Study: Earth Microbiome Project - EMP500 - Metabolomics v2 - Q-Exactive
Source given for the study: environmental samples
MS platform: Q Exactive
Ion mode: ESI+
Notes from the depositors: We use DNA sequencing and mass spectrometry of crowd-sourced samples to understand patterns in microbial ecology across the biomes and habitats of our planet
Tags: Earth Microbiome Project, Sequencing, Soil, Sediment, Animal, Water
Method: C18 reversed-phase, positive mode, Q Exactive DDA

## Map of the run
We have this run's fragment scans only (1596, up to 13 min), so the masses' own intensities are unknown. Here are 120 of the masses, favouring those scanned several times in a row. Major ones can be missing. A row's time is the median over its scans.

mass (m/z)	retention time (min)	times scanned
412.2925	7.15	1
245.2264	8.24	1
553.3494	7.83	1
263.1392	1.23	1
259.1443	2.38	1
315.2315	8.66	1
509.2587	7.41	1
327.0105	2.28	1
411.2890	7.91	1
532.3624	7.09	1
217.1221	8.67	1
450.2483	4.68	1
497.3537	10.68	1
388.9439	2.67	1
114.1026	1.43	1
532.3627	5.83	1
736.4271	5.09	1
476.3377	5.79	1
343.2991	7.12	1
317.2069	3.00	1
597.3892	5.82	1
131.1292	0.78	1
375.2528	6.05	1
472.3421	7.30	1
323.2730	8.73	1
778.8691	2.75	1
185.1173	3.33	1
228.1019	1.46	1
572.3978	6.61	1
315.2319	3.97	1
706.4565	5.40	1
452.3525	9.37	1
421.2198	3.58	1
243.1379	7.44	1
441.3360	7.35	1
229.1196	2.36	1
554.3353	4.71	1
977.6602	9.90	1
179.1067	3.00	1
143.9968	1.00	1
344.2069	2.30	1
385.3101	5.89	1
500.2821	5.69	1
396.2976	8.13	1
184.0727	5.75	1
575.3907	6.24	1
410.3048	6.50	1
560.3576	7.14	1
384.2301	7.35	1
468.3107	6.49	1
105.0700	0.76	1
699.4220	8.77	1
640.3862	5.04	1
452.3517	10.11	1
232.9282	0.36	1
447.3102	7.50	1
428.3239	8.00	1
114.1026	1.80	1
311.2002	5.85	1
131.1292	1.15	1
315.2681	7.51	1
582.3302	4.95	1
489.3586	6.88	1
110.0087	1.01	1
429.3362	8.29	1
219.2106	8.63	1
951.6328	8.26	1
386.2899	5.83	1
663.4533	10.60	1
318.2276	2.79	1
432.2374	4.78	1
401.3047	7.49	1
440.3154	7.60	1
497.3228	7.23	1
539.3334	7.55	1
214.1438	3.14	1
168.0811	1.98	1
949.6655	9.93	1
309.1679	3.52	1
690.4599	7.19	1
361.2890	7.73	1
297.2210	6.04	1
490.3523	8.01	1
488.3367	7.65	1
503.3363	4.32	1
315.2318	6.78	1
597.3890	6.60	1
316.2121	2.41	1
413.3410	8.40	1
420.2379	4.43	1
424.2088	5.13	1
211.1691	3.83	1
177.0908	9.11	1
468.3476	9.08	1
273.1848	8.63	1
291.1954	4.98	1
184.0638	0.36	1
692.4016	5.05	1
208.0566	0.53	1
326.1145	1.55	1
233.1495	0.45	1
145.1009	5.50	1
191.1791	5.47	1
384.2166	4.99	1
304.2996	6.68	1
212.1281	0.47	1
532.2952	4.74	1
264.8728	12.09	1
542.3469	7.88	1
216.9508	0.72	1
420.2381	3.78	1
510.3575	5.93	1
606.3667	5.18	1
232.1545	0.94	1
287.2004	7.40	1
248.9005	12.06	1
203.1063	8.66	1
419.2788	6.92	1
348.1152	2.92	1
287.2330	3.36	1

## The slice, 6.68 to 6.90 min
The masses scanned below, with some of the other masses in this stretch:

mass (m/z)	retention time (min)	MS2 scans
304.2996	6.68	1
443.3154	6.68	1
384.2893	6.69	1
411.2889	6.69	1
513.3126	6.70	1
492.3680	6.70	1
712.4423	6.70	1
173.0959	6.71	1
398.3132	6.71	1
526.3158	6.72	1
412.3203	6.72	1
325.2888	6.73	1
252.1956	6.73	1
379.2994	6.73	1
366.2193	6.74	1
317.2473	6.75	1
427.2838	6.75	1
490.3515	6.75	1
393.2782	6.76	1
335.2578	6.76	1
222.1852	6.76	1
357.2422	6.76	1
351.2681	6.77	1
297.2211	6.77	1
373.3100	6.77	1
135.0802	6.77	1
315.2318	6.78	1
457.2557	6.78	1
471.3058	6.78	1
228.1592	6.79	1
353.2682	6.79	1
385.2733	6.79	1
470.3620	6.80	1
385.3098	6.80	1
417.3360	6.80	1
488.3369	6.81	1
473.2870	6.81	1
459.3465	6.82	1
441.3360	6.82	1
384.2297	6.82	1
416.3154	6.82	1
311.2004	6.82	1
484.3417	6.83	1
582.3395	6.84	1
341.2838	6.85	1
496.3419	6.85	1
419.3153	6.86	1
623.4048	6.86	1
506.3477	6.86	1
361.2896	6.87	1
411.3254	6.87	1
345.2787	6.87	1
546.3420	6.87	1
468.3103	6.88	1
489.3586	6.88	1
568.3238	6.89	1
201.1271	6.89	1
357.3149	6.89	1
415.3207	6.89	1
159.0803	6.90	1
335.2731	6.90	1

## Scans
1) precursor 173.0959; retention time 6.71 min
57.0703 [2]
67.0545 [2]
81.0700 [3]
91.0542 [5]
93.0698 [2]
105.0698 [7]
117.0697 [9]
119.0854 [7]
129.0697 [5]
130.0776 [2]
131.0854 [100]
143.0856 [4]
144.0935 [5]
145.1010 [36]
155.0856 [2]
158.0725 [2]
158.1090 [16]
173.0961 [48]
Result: Composition C12H13O+; not identified further.
Annotated peaks:
  91.0542 = C7H7+ (C5H6O lost)
  105.0698 = C8H9+ (C4H4O lost)
  117.0697 = C9H9+ (C3H4O lost)
  119.0854 = C9H11+ (C3H2O lost)
  129.0697 = C10H9+ (C2H4O lost)
  131.0854 = C10H11+ (C2H2O lost)
  143.0856 = C11H11+ (CH2O lost)
  145.1010 = C11H13+ (CO lost)
  173.0961 = C12H13O+ (precursor)

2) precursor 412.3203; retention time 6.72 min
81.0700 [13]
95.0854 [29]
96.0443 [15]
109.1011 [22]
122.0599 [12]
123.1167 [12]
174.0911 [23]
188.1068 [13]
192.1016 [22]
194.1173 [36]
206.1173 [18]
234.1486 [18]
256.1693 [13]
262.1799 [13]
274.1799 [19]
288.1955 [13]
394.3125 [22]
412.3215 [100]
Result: Best ion formula, uncertain: C27H42NO2+.
Annotated peaks:
  81.0700 = C6H9+
  95.0854 = C7H11+
  96.0443 = C5H6NO+
  109.1011 = C8H13+
  122.0599 = C7H8NO+
  174.0911 = C11H12NO+
  188.1068 = C12H14NO+
  192.1016 = C11H14NO2+
  194.1173 = C11H16NO2+
  206.1173 = C12H16NO2+
  234.1486 = C14H20NO2+ (C13H22 lost)
  256.1693 = C17H22NO+ (C10H20O lost)
  262.1799 = C16H24NO2+ (C11H18 lost)
  274.1799 = C17H24NO2+ (C10H18 lost)
  288.1955 = C18H26NO2+ (C9H16 lost)
  412.3215 = C27H42NO2+ (precursor)

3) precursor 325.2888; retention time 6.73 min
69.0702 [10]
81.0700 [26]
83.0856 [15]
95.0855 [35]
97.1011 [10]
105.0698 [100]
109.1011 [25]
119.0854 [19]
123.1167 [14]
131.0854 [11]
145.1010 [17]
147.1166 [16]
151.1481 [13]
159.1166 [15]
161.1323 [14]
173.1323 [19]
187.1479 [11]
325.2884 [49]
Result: Composition C24H37+; not identified further.
Annotated peaks:
  69.0702 = C5H9+
  81.0700 = C6H9+
  83.0856 = C6H11+
  95.0855 = C7H11+
  97.1011 = C7H13+
  105.0698 = C8H9+
  109.1011 = C8H13+
  119.0854 = C9H11+
  131.0854 = C10H11+ (C14H26 lost)
  145.1010 = C11H13+ (C13H24 lost)
  147.1166 = C11H15+ (C13H22 lost)
  151.1481 = C11H19+ (C13H18 lost)
  159.1166 = C12H15+ (C12H22 lost)
  161.1323 = C12H17+ (C12H20 lost)
  173.1323 = C13H17+ (C11H20 lost)
  187.1479 = C14H19+ (C10H18 lost)
  325.2884 = C24H37+ (precursor)

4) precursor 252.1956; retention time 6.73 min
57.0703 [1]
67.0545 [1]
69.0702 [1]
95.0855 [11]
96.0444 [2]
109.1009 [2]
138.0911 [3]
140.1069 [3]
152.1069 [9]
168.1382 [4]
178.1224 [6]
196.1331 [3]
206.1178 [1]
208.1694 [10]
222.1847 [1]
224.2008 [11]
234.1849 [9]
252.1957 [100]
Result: Composition C15H26NO2+; not identified further.
Annotated peaks:
  57.0703 = C4H9+ (C11H17NO2 lost)
  67.0545 = C5H7+ (C10H19NO2 lost)
  69.0702 = C5H9+ (C10H17NO2 lost)
  95.0855 = C7H11+ (C8H15NO2 lost)
  96.0444 = C5H6NO+ (C10H20O lost)
  109.1009 = C8H13+ (C7H13NO2 lost)
  138.0911 = C8H12NO+ (C7H14O lost)
  140.1069 = C8H14NO+ (C7H12O lost)
  152.1069 = C9H14NO+ (C6H12O lost)
  168.1382 = C10H18NO+ (C5H8O lost)
  178.1224 = C11H16NO+ (C4H10O lost)
  196.1331 = C11H18NO2+ (C4H8 lost)
  208.1694 = C13H22NO+ (C2H4O lost)
  222.1847 = C14H24NO+ (CH2O lost)
  224.2008 = C14H26NO+ (CO lost)
  234.1849 = C15H24NO+ (H2O lost)
  252.1957 = C15H26NO2+ (precursor)

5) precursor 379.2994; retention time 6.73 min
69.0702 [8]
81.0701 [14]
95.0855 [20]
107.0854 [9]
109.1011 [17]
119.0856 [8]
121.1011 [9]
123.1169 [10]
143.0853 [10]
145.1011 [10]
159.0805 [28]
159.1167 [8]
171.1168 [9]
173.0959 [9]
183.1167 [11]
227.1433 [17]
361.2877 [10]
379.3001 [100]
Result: Best ion formula, uncertain: C27H39O+.
Annotated peaks:
  69.0702 = C5H9+
  81.0701 = C6H9+
  95.0855 = C7H11+
  107.0854 = C8H11+
  109.1011 = C8H13+
  119.0856 = C9H11+
  143.0853 = C11H11+
  145.1011 = C11H13+
  159.0805 = C11H11O+
  159.1167 = C12H15+
  171.1168 = C13H15+
  173.0959 = C12H13O+
  183.1167 = C14H15+ (C13H24O lost)
  227.1433 = C16H19O+ (C11H20 lost)
  361.2877 = C27H37+ (H2O lost)
  379.3001 = C27H39O+ (precursor)

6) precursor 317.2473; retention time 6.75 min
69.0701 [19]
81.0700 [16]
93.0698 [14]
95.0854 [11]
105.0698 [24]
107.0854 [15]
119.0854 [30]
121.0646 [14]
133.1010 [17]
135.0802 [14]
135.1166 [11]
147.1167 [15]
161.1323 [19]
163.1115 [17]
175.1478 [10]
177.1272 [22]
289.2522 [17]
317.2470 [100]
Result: Composition C21H33O2+; not identified further.
Annotated peaks:
  69.0701 = C5H9+
  81.0700 = C6H9+
  93.0698 = C7H9+
  95.0854 = C7H11+
  105.0698 = C8H9+
  107.0854 = C8H11+
  119.0854 = C9H11+ (C12H22O2 lost)
  121.0646 = C8H9O+ (C13H24O lost)
  135.0802 = C9H11O+ (C12H22O lost)
  147.1167 = C11H15+ (C10H18O2 lost)
  161.1323 = C12H17+ (C9H16O2 lost)
  163.1115 = C11H15O+ (C10H18O lost)
  175.1478 = C13H19+ (C8H14O2 lost)
  177.1272 = C12H17O+ (C9H16O lost)
  289.2522 = C20H33O+ (CO lost)
  317.2470 = C21H33O2+ (precursor)

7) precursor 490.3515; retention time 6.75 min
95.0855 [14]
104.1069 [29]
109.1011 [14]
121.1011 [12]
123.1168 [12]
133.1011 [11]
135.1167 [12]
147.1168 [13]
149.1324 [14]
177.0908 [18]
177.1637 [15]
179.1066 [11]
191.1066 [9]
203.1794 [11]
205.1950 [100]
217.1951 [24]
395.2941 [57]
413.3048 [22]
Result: Composition C29H48NO5+; not identified further. Likely class: Prenol lipids.
Annotated peaks:
  95.0855 = C7H11+
  109.1011 = C8H13+
  147.1168 = C11H15+
  149.1324 = C11H17+
  177.0908 = C11H13O2+
  177.1637 = C13H21+
  179.1066 = C11H15O2+
  191.1066 = C12H15O2+
  203.1794 = C15H23+
  205.1950 = C15H25+
  217.1951 = C16H25+
  395.2941 = C27H39O2+
  413.3048 = C27H41O3+ (C2H7NO2 lost)

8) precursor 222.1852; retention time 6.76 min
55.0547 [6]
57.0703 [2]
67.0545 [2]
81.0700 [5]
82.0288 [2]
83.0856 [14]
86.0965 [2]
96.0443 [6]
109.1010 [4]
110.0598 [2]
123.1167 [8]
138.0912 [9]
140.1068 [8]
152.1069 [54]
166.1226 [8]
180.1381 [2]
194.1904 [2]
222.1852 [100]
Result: Level 3: related to *NCCCCC with * = one 10:3 acyl chain, with -CH2 (-14.0157 Da). 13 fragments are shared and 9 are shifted. Formula C14H23NO, [M+H]+. Reads as one CH2 fewer (demethylated form or lower homolog).
Annotated peaks:
  55.0547 = C4H7+ (C10H17NO lost)
  57.0703 = C4H9+ (C10H15NO lost)
  67.0545 = C5H7+ (C9H17NO lost)
  81.0700 = C6H9+ (C8H15NO lost)
  82.0288 = C4H4NO+ (C10H20 lost)
  83.0856 = C6H11+ (C8H13NO lost)
  86.0965 = C5H12N+ (C9H12O lost)
  96.0443 = C5H6NO+ (C9H18 lost)
  109.1010 = C8H13+ (C6H11NO lost)
  110.0598 = C6H8NO+ (C8H16 lost)
  138.0912 = C8H12NO+ (C6H12 lost)
  140.1068 = C8H14NO+ (C6H10 lost)
  152.1069 = C9H14NO+ (C5H10 lost)
  166.1226 = C10H16NO+ (C4H8 lost)
  180.1381 = C11H18NO+ (C3H6 lost)
  194.1904 = C13H24N+ (CO lost)
  222.1852 = C14H24NO+ (precursor)

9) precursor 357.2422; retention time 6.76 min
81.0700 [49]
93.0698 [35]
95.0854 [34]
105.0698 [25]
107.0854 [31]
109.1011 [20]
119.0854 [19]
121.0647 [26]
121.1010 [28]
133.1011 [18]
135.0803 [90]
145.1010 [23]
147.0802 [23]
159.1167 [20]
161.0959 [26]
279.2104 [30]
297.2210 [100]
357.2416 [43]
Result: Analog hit: Pregnenolone acetate | CC(=O)OC1CCC2(C)C(=CCC3C2CCC2(C)C(C(C)=O)CCC32)C1 | [M+H]+ | delta -2.0157 | -H2. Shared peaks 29, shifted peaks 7. Likely C23H32O3, observed as [M+H]+. The formula is firmer than the structure.
Annotated peaks:
  81.0700 = C6H9+
  93.0698 = C7H9+
  95.0854 = C7H11+
  105.0698 = C8H9+
  107.0854 = C8H11+
  109.1011 = C8H13+
  119.0854 = C9H11+
  145.1010 = C11H13+
  159.1167 = C12H15+ (C11H18O3 lost)
  279.2104 = C21H27+ (C2H6O3 lost)
  297.2210 = C21H29O+ (C2H4O2 lost)
  357.2416 = C23H33O3+ (precursor)

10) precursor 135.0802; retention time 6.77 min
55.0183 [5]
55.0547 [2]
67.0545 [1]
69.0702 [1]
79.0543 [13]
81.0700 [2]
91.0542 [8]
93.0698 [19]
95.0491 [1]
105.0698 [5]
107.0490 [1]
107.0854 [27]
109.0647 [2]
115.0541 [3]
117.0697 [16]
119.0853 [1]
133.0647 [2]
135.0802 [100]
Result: Composition C9H11O+; not identified further.
Annotated peaks:
  55.0183 = C3H3O+ (C6H8 lost)
  55.0547 = C4H7+ (C5H4O lost)
  67.0545 = C5H7+ (C4H4O lost)
  69.0702 = C5H9+ (C4H2O lost)
  79.0543 = C6H7+ (C3H4O lost)
  81.0700 = C6H9+ (C3H2O lost)
  91.0542 = C7H7+ (C2H4O lost)
  93.0698 = C7H9+ (C2H2O lost)
  95.0491 = C6H7O+ (C3H4 lost)
  105.0698 = C8H9+ (CH2O lost)
  107.0490 = C7H7O+ (C2H4 lost)
  107.0854 = C8H11+ (CO lost)
  109.0647 = C7H9O+ (C2H2 lost)
  117.0697 = C9H9+ (H2O lost)
  135.0802 = C9H11O+ (precursor)

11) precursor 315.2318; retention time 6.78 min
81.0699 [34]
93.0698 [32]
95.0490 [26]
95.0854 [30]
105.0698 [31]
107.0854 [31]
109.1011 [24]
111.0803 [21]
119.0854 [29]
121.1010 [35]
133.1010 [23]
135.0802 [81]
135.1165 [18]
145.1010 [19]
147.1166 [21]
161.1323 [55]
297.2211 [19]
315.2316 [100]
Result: C21H31O2+; most likely C21H30O2 as [M+H]+. No structure assigned.
Annotated peaks:
  81.0699 = C6H9+
  93.0698 = C7H9+
  95.0490 = C6H7O+
  95.0854 = C7H11+
  105.0698 = C8H9+
  107.0854 = C8H11+
  109.1011 = C8H13+
  111.0803 = C7H11O+
  119.0854 = C9H11+ (C12H20O2 lost)
  135.0802 = C9H11O+ (C12H20O lost)
  145.1010 = C11H13+ (C10H18O2 lost)
  147.1166 = C11H15+ (C10H16O2 lost)
  161.1323 = C12H17+ (C9H14O2 lost)
  297.2211 = C21H29O+ (H2O lost)
  315.2316 = C21H31O2+ (precursor)

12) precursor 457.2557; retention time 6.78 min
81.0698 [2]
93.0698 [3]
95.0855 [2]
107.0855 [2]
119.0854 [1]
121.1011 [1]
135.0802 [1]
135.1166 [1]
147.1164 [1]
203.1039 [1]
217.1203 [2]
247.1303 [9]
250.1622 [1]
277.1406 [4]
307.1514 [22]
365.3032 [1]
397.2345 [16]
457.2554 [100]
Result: C25H38NaO6+; most likely C25H38O6 as [M+Na]+. No structure assigned.
Annotated peaks:
  81.0698 = C6H9+
  93.0698 = C7H9+
  95.0855 = C7H11+
  107.0855 = C8H11+
  135.0802 = C9H11O+
  147.1164 = C11H15+
  203.1039 = C11H16NaO2+
  217.1203 = C12H18NaO2+
  247.1303 = C13H20NaO3+
  277.1406 = C14H22NaO4+ (C11H16O2 lost)
  307.1514 = C15H24NaO5+ (C10H14O lost)
  397.2345 = C23H34NaO4+ (C2H4O2 lost)
  457.2554 = C25H38NaO6+ (precursor)

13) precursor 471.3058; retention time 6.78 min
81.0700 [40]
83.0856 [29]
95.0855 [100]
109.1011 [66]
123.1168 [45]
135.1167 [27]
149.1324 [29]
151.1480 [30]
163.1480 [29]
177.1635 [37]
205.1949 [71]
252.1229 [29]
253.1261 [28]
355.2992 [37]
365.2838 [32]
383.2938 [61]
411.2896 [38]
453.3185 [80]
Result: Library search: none. No formula scored well. Small ions: 163.1480 C12H19+, 151.1480 C11H19+, 149.1324 C11H17+, 109.1011 C8H13+, 95.0855 C7H11+, 83.0856 C6H11+, 81.0700 C6H9+.

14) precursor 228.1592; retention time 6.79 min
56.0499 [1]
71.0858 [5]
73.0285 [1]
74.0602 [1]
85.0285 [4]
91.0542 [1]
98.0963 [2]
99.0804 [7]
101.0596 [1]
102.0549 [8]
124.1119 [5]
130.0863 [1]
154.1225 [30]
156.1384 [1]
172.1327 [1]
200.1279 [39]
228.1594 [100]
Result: C12H22NO3+; most likely C12H21NO3 as [M+H]+. No structure assigned.
Annotated peaks:
  71.0858 = C5H11+ (C7H11NO3 lost)
  85.0285 = C4H5O2+ (C8H17NO lost)
  98.0963 = C6H12N+ (C6H10O3 lost)
  99.0804 = C6H11O+ (C6H11NO2 lost)
  102.0549 = C4H8NO2+ (C8H14O lost)
  124.1119 = C8H14N+ (C4H8O3 lost)
  154.1225 = C9H16NO+ (C3H6O2 lost)
  200.1279 = C10H18NO3+ (C2H4 lost)
  228.1594 = C12H22NO3+ (precursor)

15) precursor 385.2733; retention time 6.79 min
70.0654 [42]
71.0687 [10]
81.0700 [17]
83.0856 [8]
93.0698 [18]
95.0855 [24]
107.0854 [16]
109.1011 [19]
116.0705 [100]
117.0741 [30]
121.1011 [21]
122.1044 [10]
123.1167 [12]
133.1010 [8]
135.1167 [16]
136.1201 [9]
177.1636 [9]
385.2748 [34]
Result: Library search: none. No formula scored well. Small ions: 116.0705 C5H10NO2+, 109.1011 C8H13+, 107.0854 C8H11+, 95.0855 C7H11+, 93.0698 C7H9+, 83.0856 C6H11+, 81.0700 C6H9+, 70.0654 C4H8N+. Often a marker: 70.0654 (proline immonium); isomers are possible.

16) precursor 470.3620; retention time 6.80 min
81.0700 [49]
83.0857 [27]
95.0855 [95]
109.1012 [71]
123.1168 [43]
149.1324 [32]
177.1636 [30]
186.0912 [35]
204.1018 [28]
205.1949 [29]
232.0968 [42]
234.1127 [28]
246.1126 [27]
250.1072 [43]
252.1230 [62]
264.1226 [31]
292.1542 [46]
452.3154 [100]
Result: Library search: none. No formula scored well. Small ions: 149.1324 C11H17+, 109.1012 C8H13+, 95.0855 C7H11+, 83.0857 C6H11+, 81.0700 C6H9+.

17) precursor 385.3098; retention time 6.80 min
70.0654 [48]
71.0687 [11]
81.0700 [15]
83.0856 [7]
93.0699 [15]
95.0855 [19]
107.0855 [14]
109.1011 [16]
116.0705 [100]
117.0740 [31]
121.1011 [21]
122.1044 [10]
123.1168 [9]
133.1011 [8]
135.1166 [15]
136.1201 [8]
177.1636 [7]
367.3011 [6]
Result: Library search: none. No formula scored well. Small ions: 116.0705 C5H10NO2+, 109.1011 C8H13+, 107.0855 C8H11+, 95.0855 C7H11+, 93.0699 C7H9+, 83.0856 C6H11+, 81.0700 C6H9+, 70.0654 C4H8N+. Often a marker: 70.0654 (proline immonium); isomers are possible.

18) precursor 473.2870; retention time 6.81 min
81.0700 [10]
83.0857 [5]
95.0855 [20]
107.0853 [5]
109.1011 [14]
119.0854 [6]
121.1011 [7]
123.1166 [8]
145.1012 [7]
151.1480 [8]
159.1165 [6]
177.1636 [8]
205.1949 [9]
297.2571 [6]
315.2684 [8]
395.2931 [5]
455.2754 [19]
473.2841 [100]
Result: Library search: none. Ranked ion formulas (unconfirmed): C26H42NaO6+, score 0.74; C23H41N2O8+, score 0.08. If right, neutral C26H42O6, [M+Na]+. Under C26H42NaO6+: peaks explained: 455.2754 C26H40NaO5+, 395.2931 C25H40NaO2+, 315.2684 C22H35O+, 297.2571 C22H33+, 205.1949 C15H25+, 177.1636 C13H21+, 159.1165 C12H15+, 151.1480 C11H19+, 145.1012 C11H13+, 119.0854 C9H11+, 109.1011 C8H13+, 107.0853 C8H11+, 95.0855 C7H11+, 83.0857 C6H11+, 81.0700 C6H9+. Precursor loses H2O to 455.2754.

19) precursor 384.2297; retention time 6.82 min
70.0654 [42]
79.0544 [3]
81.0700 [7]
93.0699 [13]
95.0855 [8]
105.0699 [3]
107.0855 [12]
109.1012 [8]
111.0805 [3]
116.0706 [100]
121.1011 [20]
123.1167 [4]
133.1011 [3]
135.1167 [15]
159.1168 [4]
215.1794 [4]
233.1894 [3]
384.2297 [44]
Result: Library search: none. Ranked ion formulas (unconfirmed): C20H35NO4P+, score 0.29. Small ions: 116.0706 C5H10NO2+, 109.1012 C8H13+, 107.0855 C8H11+, 95.0855 C7H11+, 93.0699 C7H9+, 81.0700 C6H9+, 70.0654 C4H8N+. Often a marker: 70.0654 (proline immonium); isomers are possible.

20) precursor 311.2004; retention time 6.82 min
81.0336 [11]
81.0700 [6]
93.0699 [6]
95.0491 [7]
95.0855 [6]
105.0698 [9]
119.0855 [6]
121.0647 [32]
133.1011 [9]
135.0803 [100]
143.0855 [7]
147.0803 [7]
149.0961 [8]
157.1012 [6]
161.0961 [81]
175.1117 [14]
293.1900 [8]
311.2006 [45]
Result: Composition C21H27O2+; not identified further.
Annotated peaks:
  81.0336 = C5H5O+
  81.0700 = C6H9+
  93.0699 = C7H9+
  95.0491 = C6H7O+
  95.0855 = C7H11+
  105.0698 = C8H9+
  119.0855 = C9H11+ (C12H16O2 lost)
  121.0647 = C8H9O+ (C13H18O lost)
  135.0803 = C9H11O+ (C12H16O lost)
  143.0855 = C11H11+ (C10H16O2 lost)
  147.0803 = C10H11O+ (C11H16O lost)
  149.0961 = C10H13O+ (C11H14O lost)
  157.1012 = C12H13+ (C9H14O2 lost)
  161.0961 = C11H13O+ (C10H14O lost)
  175.1117 = C12H15O+ (C9H12O lost)
  293.1900 = C21H25O+ (H2O lost)
  311.2006 = C21H27O2+ (precursor)

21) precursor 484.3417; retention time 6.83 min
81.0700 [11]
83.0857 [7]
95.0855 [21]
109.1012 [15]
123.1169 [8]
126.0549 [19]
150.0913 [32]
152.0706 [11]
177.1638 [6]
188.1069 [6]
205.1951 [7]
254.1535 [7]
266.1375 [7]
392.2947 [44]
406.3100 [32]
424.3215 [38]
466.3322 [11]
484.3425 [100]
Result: Composition C30H46NO4+; not identified further.
Annotated peaks:
  81.0700 = C6H9+
  83.0857 = C6H11+
  95.0855 = C7H11+
  109.1012 = C8H13+
  126.0549 = C6H8NO2+
  150.0913 = C9H12NO+
  152.0706 = C8H10NO2+
  177.1638 = C13H21+
  188.1069 = C12H14NO+
  205.1951 = C15H25+
  254.1535 = C17H20NO+
  392.2947 = C27H38NO+ (C3H8O3 lost)
  406.3100 = C28H40NO+ (C2H6O3 lost)
  424.3215 = C28H42NO2+ (C2H4O2 lost)
  466.3322 = C30H44NO3+ (H2O lost)
  484.3425 = C30H46NO4+ (precursor)

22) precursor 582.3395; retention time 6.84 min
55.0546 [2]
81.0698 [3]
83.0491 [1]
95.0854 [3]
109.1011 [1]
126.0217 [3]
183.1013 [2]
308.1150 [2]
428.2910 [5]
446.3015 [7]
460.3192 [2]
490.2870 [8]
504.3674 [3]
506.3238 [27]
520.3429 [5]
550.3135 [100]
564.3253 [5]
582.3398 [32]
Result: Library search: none. Ranked ion formulas (unconfirmed): C29H48N3O9+, score 0.10. Precursor loses CH4O to 550.3135.

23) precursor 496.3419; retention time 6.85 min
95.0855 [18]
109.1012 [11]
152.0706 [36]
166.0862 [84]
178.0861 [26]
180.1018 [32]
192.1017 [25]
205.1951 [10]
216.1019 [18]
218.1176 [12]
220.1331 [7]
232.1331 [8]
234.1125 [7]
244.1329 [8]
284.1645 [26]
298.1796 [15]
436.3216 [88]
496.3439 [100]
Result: Composition C31H46NO4+; not identified further.
Annotated peaks:
  95.0855 = C7H11+
  109.1012 = C8H13+
  152.0706 = C8H10NO2+
  166.0862 = C9H12NO2+
  178.0861 = C10H12NO2+
  180.1018 = C10H14NO2+
  192.1017 = C11H14NO2+
  205.1951 = C15H25+
  216.1019 = C13H14NO2+
  218.1176 = C13H16NO2+
  220.1331 = C13H18NO2+
  232.1331 = C14H18NO2+
  234.1125 = C13H16NO3+
  244.1329 = C15H18NO2+
  284.1645 = C18H22NO2+
  298.1796 = C19H24NO2+ (C12H22O2 lost)
  436.3216 = C29H42NO2+ (C2H4O2 lost)
  496.3439 = C31H46NO4+ (precursor)

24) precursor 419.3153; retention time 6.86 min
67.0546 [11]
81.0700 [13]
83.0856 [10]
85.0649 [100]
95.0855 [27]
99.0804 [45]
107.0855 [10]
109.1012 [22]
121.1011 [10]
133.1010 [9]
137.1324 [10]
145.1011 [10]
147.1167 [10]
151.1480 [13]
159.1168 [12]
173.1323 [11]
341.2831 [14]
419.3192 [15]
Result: Composition C26H43O4+; not identified further.
Annotated peaks:
  67.0546 = C5H7+
  81.0700 = C6H9+
  83.0856 = C6H11+
  85.0649 = C5H9O+
  95.0855 = C7H11+
  99.0804 = C6H11O+
  107.0855 = C8H11+
  109.1012 = C8H13+
  137.1324 = C10H17+
  145.1011 = C11H13+
  147.1167 = C11H15+
  151.1480 = C11H19+
  159.1168 = C12H15+
  173.1323 = C13H17+
  341.2831 = C24H37O+ (C2H6O3 lost)
  419.3192 = C26H43O4+ (precursor)

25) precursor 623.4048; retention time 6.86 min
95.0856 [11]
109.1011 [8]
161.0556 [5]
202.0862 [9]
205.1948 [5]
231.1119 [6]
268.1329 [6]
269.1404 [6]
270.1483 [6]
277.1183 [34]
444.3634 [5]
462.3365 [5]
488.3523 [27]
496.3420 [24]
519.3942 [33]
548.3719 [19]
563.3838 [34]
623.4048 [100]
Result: C37H55N2O6+; most likely C37H54N2O6 as [M+H]+. No structure assigned.
Annotated peaks:
  95.0856 = C7H11+
  109.1011 = C8H13+
  161.0556 = C5H9N2O4+
  202.0862 = C12H12NO2+
  205.1948 = C15H25+
  231.1119 = C13H15N2O2+
  268.1329 = C17H18NO2+
  269.1404 = C17H19NO2+•
  270.1483 = C17H20NO2+
  277.1183 = C14H17N2O4+
  444.3634 = C32H46N+ (C5H9NO6 lost)
  462.3365 = C31H44NO2+ (C6H11NO4 lost)
  488.3523 = C33H46NO2+ (C4H9NO4 lost)
  496.3420 = C31H46NO4+ (C6H9NO2 lost)
  519.3942 = C34H51N2O2+ (C3H4O4 lost)
  548.3719 = C35H50NO4+ (C2H5NO2 lost)
  563.3838 = C35H51N2O4+ (C2H4O2 lost)
  623.4048 = C37H55N2O6+ (precursor)

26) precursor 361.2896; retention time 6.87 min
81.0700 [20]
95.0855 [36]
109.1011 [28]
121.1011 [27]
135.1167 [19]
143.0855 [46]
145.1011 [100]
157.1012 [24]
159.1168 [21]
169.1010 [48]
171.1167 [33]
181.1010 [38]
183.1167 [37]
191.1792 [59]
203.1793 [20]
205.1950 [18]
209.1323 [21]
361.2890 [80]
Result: Best ion formula, uncertain: C27H37+. Possibly formed in the source.
Annotated peaks:
  81.0700 = C6H9+
  95.0855 = C7H11+
  109.1011 = C8H13+
  143.0855 = C11H11+
  145.1011 = C11H13+
  157.1012 = C12H13+
  159.1168 = C12H15+
  169.1010 = C13H13+ (C14H24 lost)
  171.1167 = C13H15+ (C14H22 lost)
  181.1010 = C14H13+ (C13H24 lost)
  183.1167 = C14H15+ (C13H22 lost)
  191.1792 = C14H23+ (C13H14 lost)
  203.1793 = C15H23+ (C12H14 lost)
  205.1950 = C15H25+ (C12H12 lost)
  209.1323 = C16H17+ (C11H20 lost)
  361.2890 = C27H37+ (precursor)

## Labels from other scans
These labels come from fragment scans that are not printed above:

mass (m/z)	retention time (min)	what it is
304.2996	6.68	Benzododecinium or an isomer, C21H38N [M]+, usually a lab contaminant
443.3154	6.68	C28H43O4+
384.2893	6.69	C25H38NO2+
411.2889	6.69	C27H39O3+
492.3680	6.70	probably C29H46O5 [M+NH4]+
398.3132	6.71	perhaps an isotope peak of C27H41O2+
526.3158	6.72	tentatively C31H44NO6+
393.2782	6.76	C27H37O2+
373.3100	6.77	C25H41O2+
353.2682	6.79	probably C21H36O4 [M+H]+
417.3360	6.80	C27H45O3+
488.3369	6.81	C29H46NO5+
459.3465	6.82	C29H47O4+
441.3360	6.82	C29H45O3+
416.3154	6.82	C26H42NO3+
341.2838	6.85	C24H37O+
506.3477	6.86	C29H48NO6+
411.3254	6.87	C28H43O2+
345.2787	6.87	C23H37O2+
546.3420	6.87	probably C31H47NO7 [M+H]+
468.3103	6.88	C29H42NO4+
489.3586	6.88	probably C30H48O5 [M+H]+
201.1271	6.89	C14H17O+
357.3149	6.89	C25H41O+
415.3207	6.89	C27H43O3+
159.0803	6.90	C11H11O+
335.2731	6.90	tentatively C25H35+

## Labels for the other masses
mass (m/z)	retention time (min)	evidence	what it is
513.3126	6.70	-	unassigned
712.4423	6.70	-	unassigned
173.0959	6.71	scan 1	C12H13O+
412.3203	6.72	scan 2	tentatively C27H42NO2+
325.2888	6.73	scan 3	C24H37+
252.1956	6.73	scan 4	C15H26NO2+
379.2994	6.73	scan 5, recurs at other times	tentatively C27H39O+ (perhaps background, or a peak's tail)
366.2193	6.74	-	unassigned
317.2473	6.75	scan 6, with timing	probably [M+H-2H2O]+ of the molecule that gives 353.2682 (C21H36O4)
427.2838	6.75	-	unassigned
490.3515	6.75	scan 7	C29H48NO5+
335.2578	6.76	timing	probably [M+H-H2O]+ of the molecule that gives 353.2682 (C21H36O4)
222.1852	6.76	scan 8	probably C14H23NO [M+H]+
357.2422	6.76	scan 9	probably C23H32O3 [M+H]+
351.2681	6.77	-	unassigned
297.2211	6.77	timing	probably [M+H-H2O]+ of the molecule that gives 315.2318 (C21H30O2)
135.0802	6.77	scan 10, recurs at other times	C9H11O+ (perhaps background, or a peak's tail)
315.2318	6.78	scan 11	probably C21H30O2 [M+H]+
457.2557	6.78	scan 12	probably C25H38O6 [M+Na]+
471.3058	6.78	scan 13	unassigned
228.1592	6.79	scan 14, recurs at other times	probably C12H21NO3 [M+H]+ (perhaps background, or a peak's tail)
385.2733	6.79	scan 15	unassigned
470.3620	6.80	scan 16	unassigned
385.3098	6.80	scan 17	unassigned
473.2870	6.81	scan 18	unassigned
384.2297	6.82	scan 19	unassigned
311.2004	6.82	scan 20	C21H27O2+
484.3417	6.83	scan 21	C30H46NO4+
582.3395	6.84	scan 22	unassigned
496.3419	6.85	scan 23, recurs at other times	C31H46NO4+ (perhaps background, or a peak's tail)
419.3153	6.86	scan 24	C26H43O4+
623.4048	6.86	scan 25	probably C37H54N2O6 [M+H]+
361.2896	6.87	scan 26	tentatively C27H37+
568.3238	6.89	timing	probably [M+Na]+ of the molecule that gives 546.3420 (C31H47NO7)

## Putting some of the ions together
- At 6.78 min, 2 masses probably come from one molecule, C21H30O2: 315.2318 [M+H]+ and 297.2211 [M+H-H2O]+.
- At 6.79 min, 3 masses probably come from one molecule, C21H36O4: 353.2682 [M+H]+, 335.2578 [M+H-H2O]+ and 317.2473 [M+H-2H2O]+.
- At 6.87 min, 2 masses probably come from one molecule, C31H47NO7: 546.3420 [M+H]+ and 568.3238 [M+Na]+.